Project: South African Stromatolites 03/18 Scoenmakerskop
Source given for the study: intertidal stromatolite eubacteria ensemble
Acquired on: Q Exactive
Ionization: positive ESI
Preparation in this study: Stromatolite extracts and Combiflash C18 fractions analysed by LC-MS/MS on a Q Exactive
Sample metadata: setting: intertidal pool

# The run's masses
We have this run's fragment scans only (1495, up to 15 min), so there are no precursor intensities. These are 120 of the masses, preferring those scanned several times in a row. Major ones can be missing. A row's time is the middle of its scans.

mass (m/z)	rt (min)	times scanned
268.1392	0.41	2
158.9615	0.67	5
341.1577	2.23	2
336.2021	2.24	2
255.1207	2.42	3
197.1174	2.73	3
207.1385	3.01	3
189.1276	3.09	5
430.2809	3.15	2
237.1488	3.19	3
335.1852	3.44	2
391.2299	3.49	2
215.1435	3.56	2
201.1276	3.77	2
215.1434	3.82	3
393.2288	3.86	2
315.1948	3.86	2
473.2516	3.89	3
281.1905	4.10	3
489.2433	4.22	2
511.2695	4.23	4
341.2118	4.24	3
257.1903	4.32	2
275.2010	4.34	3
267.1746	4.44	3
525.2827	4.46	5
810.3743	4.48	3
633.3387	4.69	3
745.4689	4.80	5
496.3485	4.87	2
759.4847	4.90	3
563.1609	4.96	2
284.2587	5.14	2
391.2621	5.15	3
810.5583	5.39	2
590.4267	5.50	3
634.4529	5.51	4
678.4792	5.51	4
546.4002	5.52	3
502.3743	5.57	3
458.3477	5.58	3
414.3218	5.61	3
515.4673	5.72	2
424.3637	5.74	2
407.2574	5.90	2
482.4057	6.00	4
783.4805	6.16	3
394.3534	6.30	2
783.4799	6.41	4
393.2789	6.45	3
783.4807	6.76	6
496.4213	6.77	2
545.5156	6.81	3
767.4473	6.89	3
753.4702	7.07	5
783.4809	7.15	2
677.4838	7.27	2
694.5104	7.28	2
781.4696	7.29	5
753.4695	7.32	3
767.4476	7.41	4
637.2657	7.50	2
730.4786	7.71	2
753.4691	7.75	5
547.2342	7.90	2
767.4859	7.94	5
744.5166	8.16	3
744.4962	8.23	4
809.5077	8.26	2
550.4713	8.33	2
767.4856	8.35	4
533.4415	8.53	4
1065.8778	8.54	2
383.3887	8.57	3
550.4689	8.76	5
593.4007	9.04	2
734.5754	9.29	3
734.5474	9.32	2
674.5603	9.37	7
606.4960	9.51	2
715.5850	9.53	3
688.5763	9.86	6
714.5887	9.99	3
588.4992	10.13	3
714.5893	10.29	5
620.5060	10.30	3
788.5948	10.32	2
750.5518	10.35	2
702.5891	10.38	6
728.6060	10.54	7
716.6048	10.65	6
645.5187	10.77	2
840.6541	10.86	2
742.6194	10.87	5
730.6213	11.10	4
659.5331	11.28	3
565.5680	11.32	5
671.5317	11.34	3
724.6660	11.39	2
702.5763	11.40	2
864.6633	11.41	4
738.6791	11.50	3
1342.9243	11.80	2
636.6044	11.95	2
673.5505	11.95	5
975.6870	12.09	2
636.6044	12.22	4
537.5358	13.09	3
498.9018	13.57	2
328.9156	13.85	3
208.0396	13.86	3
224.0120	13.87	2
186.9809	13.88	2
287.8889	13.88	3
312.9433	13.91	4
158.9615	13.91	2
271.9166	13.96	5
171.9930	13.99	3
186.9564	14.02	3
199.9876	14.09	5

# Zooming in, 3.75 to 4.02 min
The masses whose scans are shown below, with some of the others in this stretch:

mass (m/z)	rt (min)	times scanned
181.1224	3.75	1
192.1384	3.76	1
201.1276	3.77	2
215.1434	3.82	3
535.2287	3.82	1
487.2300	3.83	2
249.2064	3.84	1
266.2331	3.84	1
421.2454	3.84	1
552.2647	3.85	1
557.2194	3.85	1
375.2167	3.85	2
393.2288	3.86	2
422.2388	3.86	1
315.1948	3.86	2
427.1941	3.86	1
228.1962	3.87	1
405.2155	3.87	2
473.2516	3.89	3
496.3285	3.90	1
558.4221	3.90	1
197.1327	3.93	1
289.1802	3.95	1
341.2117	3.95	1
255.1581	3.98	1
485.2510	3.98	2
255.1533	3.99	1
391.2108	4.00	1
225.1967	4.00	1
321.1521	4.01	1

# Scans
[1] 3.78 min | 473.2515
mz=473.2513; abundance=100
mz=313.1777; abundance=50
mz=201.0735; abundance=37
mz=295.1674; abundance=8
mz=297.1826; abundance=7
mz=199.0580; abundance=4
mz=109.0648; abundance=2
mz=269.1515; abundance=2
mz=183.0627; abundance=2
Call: Likely formula C25H38O7 ([M+Na]+, ion C25H38NaO7+). Estimated probability 0.96.
Fragment ions:
  m/z 109.0648 C7H9O+
  m/z 199.0580 C7H12NaO5+
  m/z 201.0735 C7H14NaO5+
  m/z 269.1515 C16H22NaO2+
  m/z 295.1674 C18H24NaO2+
  m/z 297.1826 C18H26NaO2+
  m/z 313.1777 C18H26NaO3+
  m/z 473.2513 precursor

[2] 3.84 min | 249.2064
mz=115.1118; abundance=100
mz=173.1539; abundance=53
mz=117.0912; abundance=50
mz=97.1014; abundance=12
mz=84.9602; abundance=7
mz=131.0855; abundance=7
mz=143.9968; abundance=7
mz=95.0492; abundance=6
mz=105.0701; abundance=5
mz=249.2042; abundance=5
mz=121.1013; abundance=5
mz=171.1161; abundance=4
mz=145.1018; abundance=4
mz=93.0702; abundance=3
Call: Composition C13H29O4+; not identified further. Estimated probability 1.00.
Fragment ions:
  m/z 95.0492 C6H7O+
  m/z 97.1014 C7H13+
  m/z 105.0701 C8H9+
  m/z 115.1118 C7H15O+
  m/z 117.0912 C6H13O2+
  m/z 121.1013 C9H13+
  m/z 173.1539 C10H21O2+
  m/z 249.2042 precursor

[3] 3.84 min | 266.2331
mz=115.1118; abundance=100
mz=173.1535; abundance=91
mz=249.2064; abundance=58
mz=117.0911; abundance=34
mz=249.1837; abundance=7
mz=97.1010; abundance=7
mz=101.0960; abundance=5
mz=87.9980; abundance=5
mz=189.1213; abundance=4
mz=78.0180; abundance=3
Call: Tentatively Tri(propylene glycol) butyl ether, CCCCOCC(C)OCC(C)OCC(C)O (C13H28O4, [M+NH4]+). Estimated probability 0.58. Likely class: Organooxygen compounds.
Fragment ions:
  m/z 97.1010 C7H13+
  m/z 101.0960 C6H13O+
  m/z 115.1118 C7H15O+
  m/z 117.0911 C6H13O2+
  m/z 173.1535 C10H21O2+
  m/z 249.2064 C13H29O4+
Structure candidates for C13H28O4 [M+NH4]+, most likely first:
  Tri(propylene glycol) butyl ether, CCCCOCC(C)OCC(C)OCC(C)O, p=0.58
  3-[3-(3-butoxypropoxy)propoxy]propan-1-ol, CCCCOCCCOCCCOCCCO, p=0.08
  something else, p=0.34

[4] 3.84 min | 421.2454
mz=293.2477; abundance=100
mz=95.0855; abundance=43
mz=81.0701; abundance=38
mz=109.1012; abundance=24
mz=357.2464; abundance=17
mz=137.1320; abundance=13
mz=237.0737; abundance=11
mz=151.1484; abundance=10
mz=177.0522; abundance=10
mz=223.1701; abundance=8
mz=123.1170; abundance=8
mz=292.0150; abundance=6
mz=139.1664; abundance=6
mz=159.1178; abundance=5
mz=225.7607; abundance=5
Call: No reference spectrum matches. Formula candidates: C21H33N4O5+ 0.15. Fragments with one fitting formula: 151.1484 C11H19+, 137.1320 C10H17+, 123.1170 C9H15+, 109.1012 C8H13+, 95.0855 C7H11+, 81.0701 C6H9+.

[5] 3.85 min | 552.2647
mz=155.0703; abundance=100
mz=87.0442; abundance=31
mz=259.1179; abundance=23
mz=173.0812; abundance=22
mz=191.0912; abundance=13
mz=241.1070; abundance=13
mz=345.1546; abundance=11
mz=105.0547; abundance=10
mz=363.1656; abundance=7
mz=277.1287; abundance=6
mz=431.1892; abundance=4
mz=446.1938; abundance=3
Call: Likely formula C24H38O13 ([M+NH4]+, ion C24H42NO13+). Estimated probability 1.00.
Fragment ions:
  m/z 87.0442 C4H7O2+
  m/z 105.0547 C4H9O3+
  m/z 155.0703 C8H11O3+
  m/z 173.0812 C8H13O4+
  m/z 191.0912 C8H15O5+
  m/z 241.1070 C12H17O5+
  m/z 259.1179 C12H19O6+
  m/z 277.1287 C12H21O7+
  m/z 345.1546 C16H25O8+
  m/z 363.1656 C16H27O9+
Structure candidates for C24H38O13 [M+NH4]+, most likely first:
  CC(O)CC(=O)OC(C)CC(=O)OC(C)CC(=O)OC(C)CC(=O)OC(C)CC(=O)OC(C)CC(=O)O, p=0.51
  something else, p=0.49

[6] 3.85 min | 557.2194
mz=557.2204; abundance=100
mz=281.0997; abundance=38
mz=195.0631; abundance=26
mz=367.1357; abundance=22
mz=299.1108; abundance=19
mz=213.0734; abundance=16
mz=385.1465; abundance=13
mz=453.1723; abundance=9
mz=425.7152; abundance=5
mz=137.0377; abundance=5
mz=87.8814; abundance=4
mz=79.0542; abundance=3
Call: Elutes with scan 5, and the two masses fit one molecule, C24H38O13, as [M+NH4]+ there and [M+Na]+ here. So this ion is probably C24H38NaO13+.
Fragment ions:
  m/z 79.0542 C6H7+
  m/z 195.0631 C8H12NaO4+
  m/z 213.0734 C8H14NaO5+
  m/z 281.0997 C12H18NaO6+
  m/z 299.1108 C12H20NaO7+
  m/z 367.1357 C16H24NaO8+
  m/z 385.1465 C16H26NaO9+
  m/z 453.1723 C20H30NaO10+
  m/z 557.2204 precursor
Structure candidates for C24H38O13 [M+Na]+, most likely first:
  CC(O)CC(=O)OC(C)CC(=O)OC(C)CC(=O)OC(C)CC(=O)OC(C)CC(=O)OC(C)CC(=O)O, p=0.62
  something else, p=0.38

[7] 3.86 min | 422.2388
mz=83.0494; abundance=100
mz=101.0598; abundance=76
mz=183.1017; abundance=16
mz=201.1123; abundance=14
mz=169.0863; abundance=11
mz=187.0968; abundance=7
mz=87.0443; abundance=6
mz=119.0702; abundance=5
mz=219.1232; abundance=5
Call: Likely formula C19H32O9 ([M+NH4]+, ion C19H36NO9+). Estimated probability 0.98.
Fragment ions:
  m/z 83.0494 C5H7O+
  m/z 87.0443 C4H7O2+
  m/z 101.0598 C5H9O2+
  m/z 119.0702 C5H11O3+
  m/z 169.0863 C9H13O3+
  m/z 183.1017 C10H15O3+
  m/z 187.0968 C9H15O4+
  m/z 201.1123 C10H17O4+
  m/z 219.1232 C10H19O5+

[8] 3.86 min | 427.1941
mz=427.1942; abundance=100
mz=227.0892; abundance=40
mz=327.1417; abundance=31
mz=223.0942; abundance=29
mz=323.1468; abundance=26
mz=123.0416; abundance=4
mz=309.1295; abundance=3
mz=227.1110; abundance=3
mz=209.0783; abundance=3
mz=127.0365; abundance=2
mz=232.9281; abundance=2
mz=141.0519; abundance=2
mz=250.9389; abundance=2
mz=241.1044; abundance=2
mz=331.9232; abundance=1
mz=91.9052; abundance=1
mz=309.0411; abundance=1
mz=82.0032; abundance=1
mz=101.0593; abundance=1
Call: Comes out with scan 7, and the two masses fit one molecule, C19H32O9, as [M+NH4]+ there and [M+Na]+ here. The ion is then C19H32NaO9+.
Fragment ions:
  m/z 123.0416 C5H8NaO2+
  m/z 127.0365 C4H8NaO3+
  m/z 141.0519 C5H10NaO3+
  m/z 209.0783 C9H14NaO4+
  m/z 223.0942 C10H16NaO4+
  m/z 227.0892 C9H16NaO5+
  m/z 241.1044 C10H18NaO5+
  m/z 323.1468 C15H24NaO6+
  m/z 327.1417 C14H24NaO7+
  m/z 427.1942 precursor

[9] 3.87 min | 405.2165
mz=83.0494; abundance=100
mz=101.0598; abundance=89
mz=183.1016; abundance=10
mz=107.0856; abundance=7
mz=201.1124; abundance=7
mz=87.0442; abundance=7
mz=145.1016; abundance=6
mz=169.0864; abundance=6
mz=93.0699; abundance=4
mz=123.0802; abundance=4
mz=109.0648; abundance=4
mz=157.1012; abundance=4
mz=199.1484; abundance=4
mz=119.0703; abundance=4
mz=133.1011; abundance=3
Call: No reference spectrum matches. Formula candidates: C17H33N4O5S+ 0.19. Fragments with one fitting formula: 169.0864 C9H13O3+, 145.1016 C11H13+, 107.0856 C8H11+, 101.0598 C5H9O2+, 87.0442 C4H7O2+, 83.0494 C5H7O+.

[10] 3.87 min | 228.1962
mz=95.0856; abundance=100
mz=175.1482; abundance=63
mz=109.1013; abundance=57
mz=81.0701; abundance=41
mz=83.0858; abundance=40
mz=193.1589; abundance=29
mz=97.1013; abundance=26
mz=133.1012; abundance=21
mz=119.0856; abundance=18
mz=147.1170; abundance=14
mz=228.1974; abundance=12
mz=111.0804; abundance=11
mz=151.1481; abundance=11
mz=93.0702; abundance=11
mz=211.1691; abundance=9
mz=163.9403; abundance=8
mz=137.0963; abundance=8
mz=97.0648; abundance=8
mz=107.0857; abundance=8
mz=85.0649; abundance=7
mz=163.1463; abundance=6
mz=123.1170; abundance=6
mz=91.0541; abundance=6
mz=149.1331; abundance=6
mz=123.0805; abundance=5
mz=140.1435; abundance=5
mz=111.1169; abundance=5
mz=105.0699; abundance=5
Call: Composition C13H26NO2+; not identified further. Estimated probability 1.00.
Fragment ions:
  m/z 81.0701 C6H9+
  m/z 83.0858 C6H11+
  m/z 85.0649 C5H9O+
  m/z 91.0541 C7H7+
  m/z 93.0702 C7H9+
  m/z 95.0856 C7H11+
  m/z 97.0648 C6H9O+
  m/z 97.1013 C7H13+
  m/z 105.0699 C8H9+
  m/z 107.0857 C8H11+
  m/z 109.1013 C8H13+
  m/z 111.0804 C7H11O+
  m/z 111.1169 C8H15+
  m/z 119.0856 C9H11+
  m/z 123.0805 C8H11O+
  m/z 123.1170 C9H15+
  m/z 133.1012 C10H13+
  m/z 140.1435 C9H18N+
  m/z 147.1170 C11H15+
  m/z 149.1331 C11H17+
  m/z 151.1481 C11H19+
  m/z 175.1482 C13H19+
  m/z 193.1589 C13H21O+
  m/z 211.1691 C13H23O2+
  m/z 228.1974 precursor

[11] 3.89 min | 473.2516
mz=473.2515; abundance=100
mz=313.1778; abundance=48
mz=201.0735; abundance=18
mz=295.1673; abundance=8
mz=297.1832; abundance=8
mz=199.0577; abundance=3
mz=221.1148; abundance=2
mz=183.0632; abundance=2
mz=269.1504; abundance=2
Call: Likely formula C25H38O7 ([M+Na]+, ion C25H38NaO7+). Estimated probability 0.96.
Fragment ions:
  m/z 199.0577 C7H12NaO5+
  m/z 201.0735 C7H14NaO5+
  m/z 295.1673 C18H24NaO2+
  m/z 297.1832 C18H26NaO2+
  m/z 313.1778 C18H26NaO3+
  m/z 473.2515 precursor

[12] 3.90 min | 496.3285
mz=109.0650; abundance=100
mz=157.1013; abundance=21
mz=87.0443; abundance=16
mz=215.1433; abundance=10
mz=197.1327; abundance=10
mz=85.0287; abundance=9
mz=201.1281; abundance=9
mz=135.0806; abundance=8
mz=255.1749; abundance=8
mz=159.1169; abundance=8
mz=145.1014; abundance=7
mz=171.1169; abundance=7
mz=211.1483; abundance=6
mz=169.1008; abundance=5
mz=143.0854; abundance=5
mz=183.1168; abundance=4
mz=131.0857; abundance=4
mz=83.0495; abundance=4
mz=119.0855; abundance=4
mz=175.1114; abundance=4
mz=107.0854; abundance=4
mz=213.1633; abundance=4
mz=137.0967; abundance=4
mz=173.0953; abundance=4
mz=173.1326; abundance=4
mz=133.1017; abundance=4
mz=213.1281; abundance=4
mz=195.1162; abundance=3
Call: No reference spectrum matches. Formula candidates: C27H46NO7+ 0.56. Assuming C27H46NO7+: peaks explained: 255.1749 C18H23O+, 215.1433 C15H19O+, 211.1483 C16H19+, 201.1281 C14H17O+, 197.1327 C15H17+, 183.1168 C14H15+, 171.1169 C13H15+, 169.1008 C13H13+, 159.1169 C12H15+, 157.1013 C12H13+, 145.1014 C11H13+, 143.0854 C11H11+, 135.0806 C9H11O+, 131.0857 C10H11+, 119.0855 C9H11+, 109.0650 C7H9O+, 87.0443 C4H7O2+, 85.0287 C4H5O2+, 83.0495 C5H7O+.

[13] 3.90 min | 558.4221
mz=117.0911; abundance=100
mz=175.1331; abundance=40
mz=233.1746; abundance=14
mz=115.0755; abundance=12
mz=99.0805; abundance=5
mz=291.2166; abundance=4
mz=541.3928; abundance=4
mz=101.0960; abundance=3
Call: Tentatively PPG (9), CC(O)COC(C)COC(C)COC(C)COC(C)COC(C)COC(C)COC(C)COC(C)CO (C27H56O10, [M+NH4]+). Estimated probability 0.67. Likely class: Organooxygen compounds.
Fragment ions:
  m/z 99.0805 C6H11O+
  m/z 115.0755 C6H11O2+
  m/z 117.0911 C6H13O2+
  m/z 175.1331 C9H19O3+
  m/z 233.1746 C12H25O4+
  m/z 291.2166 C15H31O5+
Structure candidates for C27H56O10 [M+NH4]+, most likely first:
  PPG (9), CC(O)COC(C)COC(C)COC(C)COC(C)COC(C)COC(C)COC(C)COC(C)CO, p=0.67
  something else, p=0.33

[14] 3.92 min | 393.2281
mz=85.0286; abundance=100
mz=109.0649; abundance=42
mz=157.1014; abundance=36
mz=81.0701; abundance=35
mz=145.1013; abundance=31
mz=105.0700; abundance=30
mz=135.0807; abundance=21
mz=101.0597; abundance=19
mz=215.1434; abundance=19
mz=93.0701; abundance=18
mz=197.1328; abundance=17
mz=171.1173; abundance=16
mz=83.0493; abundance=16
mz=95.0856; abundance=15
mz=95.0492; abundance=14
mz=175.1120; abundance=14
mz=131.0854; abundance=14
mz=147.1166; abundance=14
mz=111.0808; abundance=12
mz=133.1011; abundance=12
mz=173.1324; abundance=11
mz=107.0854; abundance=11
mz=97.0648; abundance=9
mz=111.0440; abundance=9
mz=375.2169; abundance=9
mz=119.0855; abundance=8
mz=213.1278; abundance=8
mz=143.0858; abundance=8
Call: Ion formula probably C22H33O6+. Estimated probability 0.68.
Fragment ions:
  m/z 81.0701 C6H9+
  m/z 83.0493 C5H7O+
  m/z 85.0286 C4H5O2+
  m/z 93.0701 C7H9+
  m/z 95.0492 C6H7O+
  m/z 95.0856 C7H11+
  m/z 97.0648 C6H9O+
  m/z 101.0597 C5H9O2+
  m/z 105.0700 C8H9+
  m/z 107.0854 C8H11+
  m/z 109.0649 C7H9O+
  m/z 111.0440 C6H7O2+
  m/z 111.0808 C7H11O+
  m/z 119.0855 C9H11+
  m/z 131.0854 C10H11+
  m/z 133.1011 C10H13+
  m/z 135.0807 C9H11O+
  m/z 143.0858 C11H11+
  m/z 145.1013 C11H13+
  m/z 147.1166 C11H15+
  m/z 157.1014 C12H13+
  m/z 171.1173 C13H15+
  m/z 173.1324 C13H17+
  m/z 175.1120 C12H15O+
  m/z 197.1328 C15H17+
  m/z 213.1278 C15H17O+
  m/z 215.1434 C15H19O+
  m/z 375.2169 C22H31O5+

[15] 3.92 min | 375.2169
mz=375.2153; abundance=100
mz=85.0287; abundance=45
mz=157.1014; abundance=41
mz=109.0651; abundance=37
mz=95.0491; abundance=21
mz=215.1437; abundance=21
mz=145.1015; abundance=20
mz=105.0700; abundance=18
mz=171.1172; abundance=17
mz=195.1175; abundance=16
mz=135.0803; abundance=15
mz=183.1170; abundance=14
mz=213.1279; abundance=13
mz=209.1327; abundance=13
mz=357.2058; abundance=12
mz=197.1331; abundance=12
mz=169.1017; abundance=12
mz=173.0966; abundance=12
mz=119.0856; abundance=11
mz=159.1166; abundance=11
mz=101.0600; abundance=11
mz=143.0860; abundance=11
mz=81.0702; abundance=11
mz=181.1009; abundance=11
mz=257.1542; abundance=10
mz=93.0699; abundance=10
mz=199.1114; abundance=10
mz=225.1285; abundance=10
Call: Composition C22H31O5+; not identified further. Estimated probability 1.00.
Fragment ions:
  m/z 81.0702 C6H9+
  m/z 85.0287 C4H5O2+
  m/z 93.0699 C7H9+
  m/z 95.0491 C6H7O+
  m/z 101.0600 C5H9O2+
  m/z 105.0700 C8H9+
  m/z 109.0651 C7H9O+
  m/z 119.0856 C9H11+
  m/z 135.0803 C9H11O+
  m/z 143.0860 C11H11+
  m/z 145.1015 C11H13+
  m/z 157.1014 C12H13+
  m/z 159.1166 C12H15+
  m/z 169.1017 C13H13+
  m/z 171.1172 C13H15+
  m/z 173.0966 C12H13O+
  m/z 181.1009 C14H13+
  m/z 183.1170 C14H15+
  m/z 195.1175 C15H15+
  m/z 197.1331 C15H17+
  m/z 199.1114 C14H15O+
  m/z 209.1327 C16H17+
  m/z 213.1279 C15H17O+
  m/z 215.1437 C15H19O+
  m/z 225.1285 C16H17O+
  m/z 257.1542 C17H21O2+
  m/z 357.2058 C22H29O4+
  m/z 375.2153 precursor

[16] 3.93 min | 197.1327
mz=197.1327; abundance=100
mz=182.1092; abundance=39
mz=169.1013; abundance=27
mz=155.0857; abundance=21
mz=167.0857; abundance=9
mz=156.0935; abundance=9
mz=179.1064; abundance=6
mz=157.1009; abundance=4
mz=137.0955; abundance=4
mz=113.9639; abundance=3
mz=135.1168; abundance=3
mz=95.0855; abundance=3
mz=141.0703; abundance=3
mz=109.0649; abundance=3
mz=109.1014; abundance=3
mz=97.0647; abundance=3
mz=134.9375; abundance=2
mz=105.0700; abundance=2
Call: Composition C15H17+; not identified further. Estimated probability 1.00.
Fragment ions:
  m/z 95.0855 C7H11+
  m/z 105.0700 C8H9+
  m/z 109.1014 C8H13+
  m/z 141.0703 C11H9+
  m/z 155.0857 C12H11+
  m/z 156.0935 C12H12+•
  m/z 157.1009 C12H13+
  m/z 167.0857 C13H11+
  m/z 169.1013 C13H13+
  m/z 182.1092 C14H14+•
  m/z 197.1327 precursor

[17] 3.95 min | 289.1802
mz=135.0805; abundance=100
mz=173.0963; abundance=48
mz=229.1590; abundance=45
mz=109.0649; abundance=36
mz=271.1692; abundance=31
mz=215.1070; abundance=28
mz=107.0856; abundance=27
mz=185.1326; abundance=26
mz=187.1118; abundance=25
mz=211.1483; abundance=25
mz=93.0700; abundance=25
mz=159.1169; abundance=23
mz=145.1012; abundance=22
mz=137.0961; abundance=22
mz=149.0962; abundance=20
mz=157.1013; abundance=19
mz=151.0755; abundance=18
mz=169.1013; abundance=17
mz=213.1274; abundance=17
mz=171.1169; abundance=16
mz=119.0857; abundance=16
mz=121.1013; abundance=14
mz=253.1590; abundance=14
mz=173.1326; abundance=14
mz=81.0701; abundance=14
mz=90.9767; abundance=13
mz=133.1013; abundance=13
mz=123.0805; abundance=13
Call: Composition C18H25O3+; not identified further. Estimated probability 1.00.
Fragment ions:
  m/z 81.0701 C6H9+
  m/z 93.0700 C7H9+
  m/z 107.0856 C8H11+
  m/z 109.0649 C7H9O+
  m/z 119.0857 C9H11+
  m/z 121.1013 C9H13+
  m/z 123.0805 C8H11O+
  m/z 133.1013 C10H13+
  m/z 135.0805 C9H11O+
  m/z 137.0961 C9H13O+
  m/z 145.1012 C11H13+
  m/z 149.0962 C10H13O+
  m/z 151.0755 C9H11O2+
  m/z 157.1013 C12H13+
  m/z 159.1169 C12H15+
  m/z 169.1013 C13H13+
  m/z 171.1169 C13H15+
  m/z 173.0963 C12H13O+
  m/z 173.1326 C13H17+
  m/z 185.1326 C14H17+
  m/z 187.1118 C13H15O+
  m/z 211.1483 C16H19+
  m/z 213.1274 C15H17O+
  m/z 215.1070 C14H15O2+
  m/z 229.1590 C16H21O+
  m/z 253.1590 C18H21O+
  m/z 271.1692 C18H23O2+

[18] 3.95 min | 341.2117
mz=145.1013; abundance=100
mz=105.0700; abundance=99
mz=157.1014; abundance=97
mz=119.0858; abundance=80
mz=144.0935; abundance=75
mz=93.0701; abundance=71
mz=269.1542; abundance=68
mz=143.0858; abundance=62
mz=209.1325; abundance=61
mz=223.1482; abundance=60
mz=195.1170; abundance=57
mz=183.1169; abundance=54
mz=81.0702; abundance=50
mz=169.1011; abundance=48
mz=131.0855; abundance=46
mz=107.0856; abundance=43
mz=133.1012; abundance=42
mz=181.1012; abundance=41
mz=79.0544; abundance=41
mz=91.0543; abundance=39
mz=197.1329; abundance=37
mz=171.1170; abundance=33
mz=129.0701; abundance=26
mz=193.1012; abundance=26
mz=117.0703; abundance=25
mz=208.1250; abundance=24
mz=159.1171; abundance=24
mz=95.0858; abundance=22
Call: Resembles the [M+H-H2O]+ spectrum of Iloprost (CC#CCC(C)C(O)C=CC1C(O)CC2CC(=CCCCC(=O)O)CC21, m/z 343.2268); the precursor differs by -H2. (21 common, 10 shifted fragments) Ion formula C22H29O3+. The formula is firmer than the structure.
Fragment ions:
  m/z 79.0544 C6H7+
  m/z 81.0702 C6H9+
  m/z 91.0543 C7H7+
  m/z 93.0701 C7H9+
  m/z 95.0858 C7H11+
  m/z 105.0700 C8H9+
  m/z 107.0856 C8H11+
  m/z 117.0703 C9H9+
  m/z 119.0858 C9H11+
  m/z 129.0701 C10H9+
  m/z 131.0855 C10H11+
  m/z 133.1012 C10H13+
  m/z 143.0858 C11H11+
  m/z 145.1013 C11H13+
  m/z 157.1014 C12H13+
  m/z 159.1171 C12H15+
  m/z 169.1011 C13H13+
  m/z 171.1170 C13H15+
  m/z 181.1012 C14H13+
  m/z 183.1169 C14H15+
  m/z 193.1012 C15H13+
  m/z 195.1170 C15H15+
  m/z 197.1329 C15H17+
  m/z 209.1325 C16H17+
  m/z 223.1482 C17H19+
  m/z 269.1542 C18H21O2+

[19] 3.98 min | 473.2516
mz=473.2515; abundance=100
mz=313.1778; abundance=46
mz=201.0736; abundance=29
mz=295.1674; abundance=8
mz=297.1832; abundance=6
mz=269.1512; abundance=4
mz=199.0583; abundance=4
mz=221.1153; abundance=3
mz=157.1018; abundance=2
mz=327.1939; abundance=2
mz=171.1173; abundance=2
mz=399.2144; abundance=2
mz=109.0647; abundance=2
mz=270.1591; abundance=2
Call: Likely formula C25H38O7 ([M+Na]+, ion C25H38NaO7+). Estimated probability 0.94.
Fragment ions:
  m/z 157.1018 C12H13+
  m/z 171.1173 C13H15+
  m/z 199.0583 C7H12NaO5+
  m/z 201.0736 C7H14NaO5+
  m/z 221.1153 C11H18NaO3+
  m/z 269.1512 C16H22NaO2+
  m/z 295.1674 C18H24NaO2+
  m/z 297.1832 C18H26NaO2+
  m/z 313.1778 C18H26NaO3+
  m/z 327.1939 C19H28NaO3+
  m/z 473.2515 precursor

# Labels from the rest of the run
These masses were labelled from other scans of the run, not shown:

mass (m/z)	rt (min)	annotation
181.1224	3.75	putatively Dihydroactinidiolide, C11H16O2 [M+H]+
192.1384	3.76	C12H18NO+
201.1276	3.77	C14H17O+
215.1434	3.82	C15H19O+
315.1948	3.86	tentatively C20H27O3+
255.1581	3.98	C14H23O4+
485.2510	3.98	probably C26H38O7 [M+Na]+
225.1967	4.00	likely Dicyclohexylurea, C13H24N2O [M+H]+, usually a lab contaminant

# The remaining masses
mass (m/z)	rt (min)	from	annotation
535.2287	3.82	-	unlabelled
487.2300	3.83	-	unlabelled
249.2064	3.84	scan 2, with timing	probably [M+H]+ of the molecule that gives 266.2331 (tentatively Tri(propylene glycol) butyl ether), usually a lab contaminant
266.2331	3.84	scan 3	tentatively Tri(propylene glycol) butyl ether, C13H28O4 [M+NH4]+, usually a lab contaminant
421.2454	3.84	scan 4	unlabelled
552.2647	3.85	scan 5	probably C24H38O13 [M+NH4]+
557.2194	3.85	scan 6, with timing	probably [M+Na]+ of the molecule that gives 552.2647 (C24H38O13)
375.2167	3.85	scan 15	C22H31O5+
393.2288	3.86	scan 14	tentatively C22H33O6+
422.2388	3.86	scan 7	probably C19H32O9 [M+NH4]+
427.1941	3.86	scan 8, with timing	probably [M+Na]+ of the molecule that gives 422.2388 (C19H32O9)
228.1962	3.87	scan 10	C13H26NO2+
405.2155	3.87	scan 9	unlabelled
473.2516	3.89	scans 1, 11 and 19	probably C25H38O7 [M+Na]+
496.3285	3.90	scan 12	unlabelled
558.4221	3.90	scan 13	tentatively PPG (9), C27H56O10 [M+NH4]+, usually a lab contaminant
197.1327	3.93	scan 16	C15H17+
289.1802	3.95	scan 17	C18H25O3+
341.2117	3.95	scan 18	C22H29O3+
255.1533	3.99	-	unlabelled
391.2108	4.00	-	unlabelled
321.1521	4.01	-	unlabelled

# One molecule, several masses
- At 3.84 min, 2 masses probably come from one molecule, tentatively Tri(propylene glycol) butyl ether (C13H28O4), usually a lab contaminant: 266.2331 [M+NH4]+ and 249.2064 [M+H]+.
- At 3.85 min, 2 masses probably come from one molecule, C24H38O13: 552.2647 [M+NH4]+ and 557.2194 [M+Na]+.
- At 3.86 min, 2 masses probably come from one molecule, C19H32O9: 422.2388 [M+NH4]+ and 427.1941 [M+Na]+.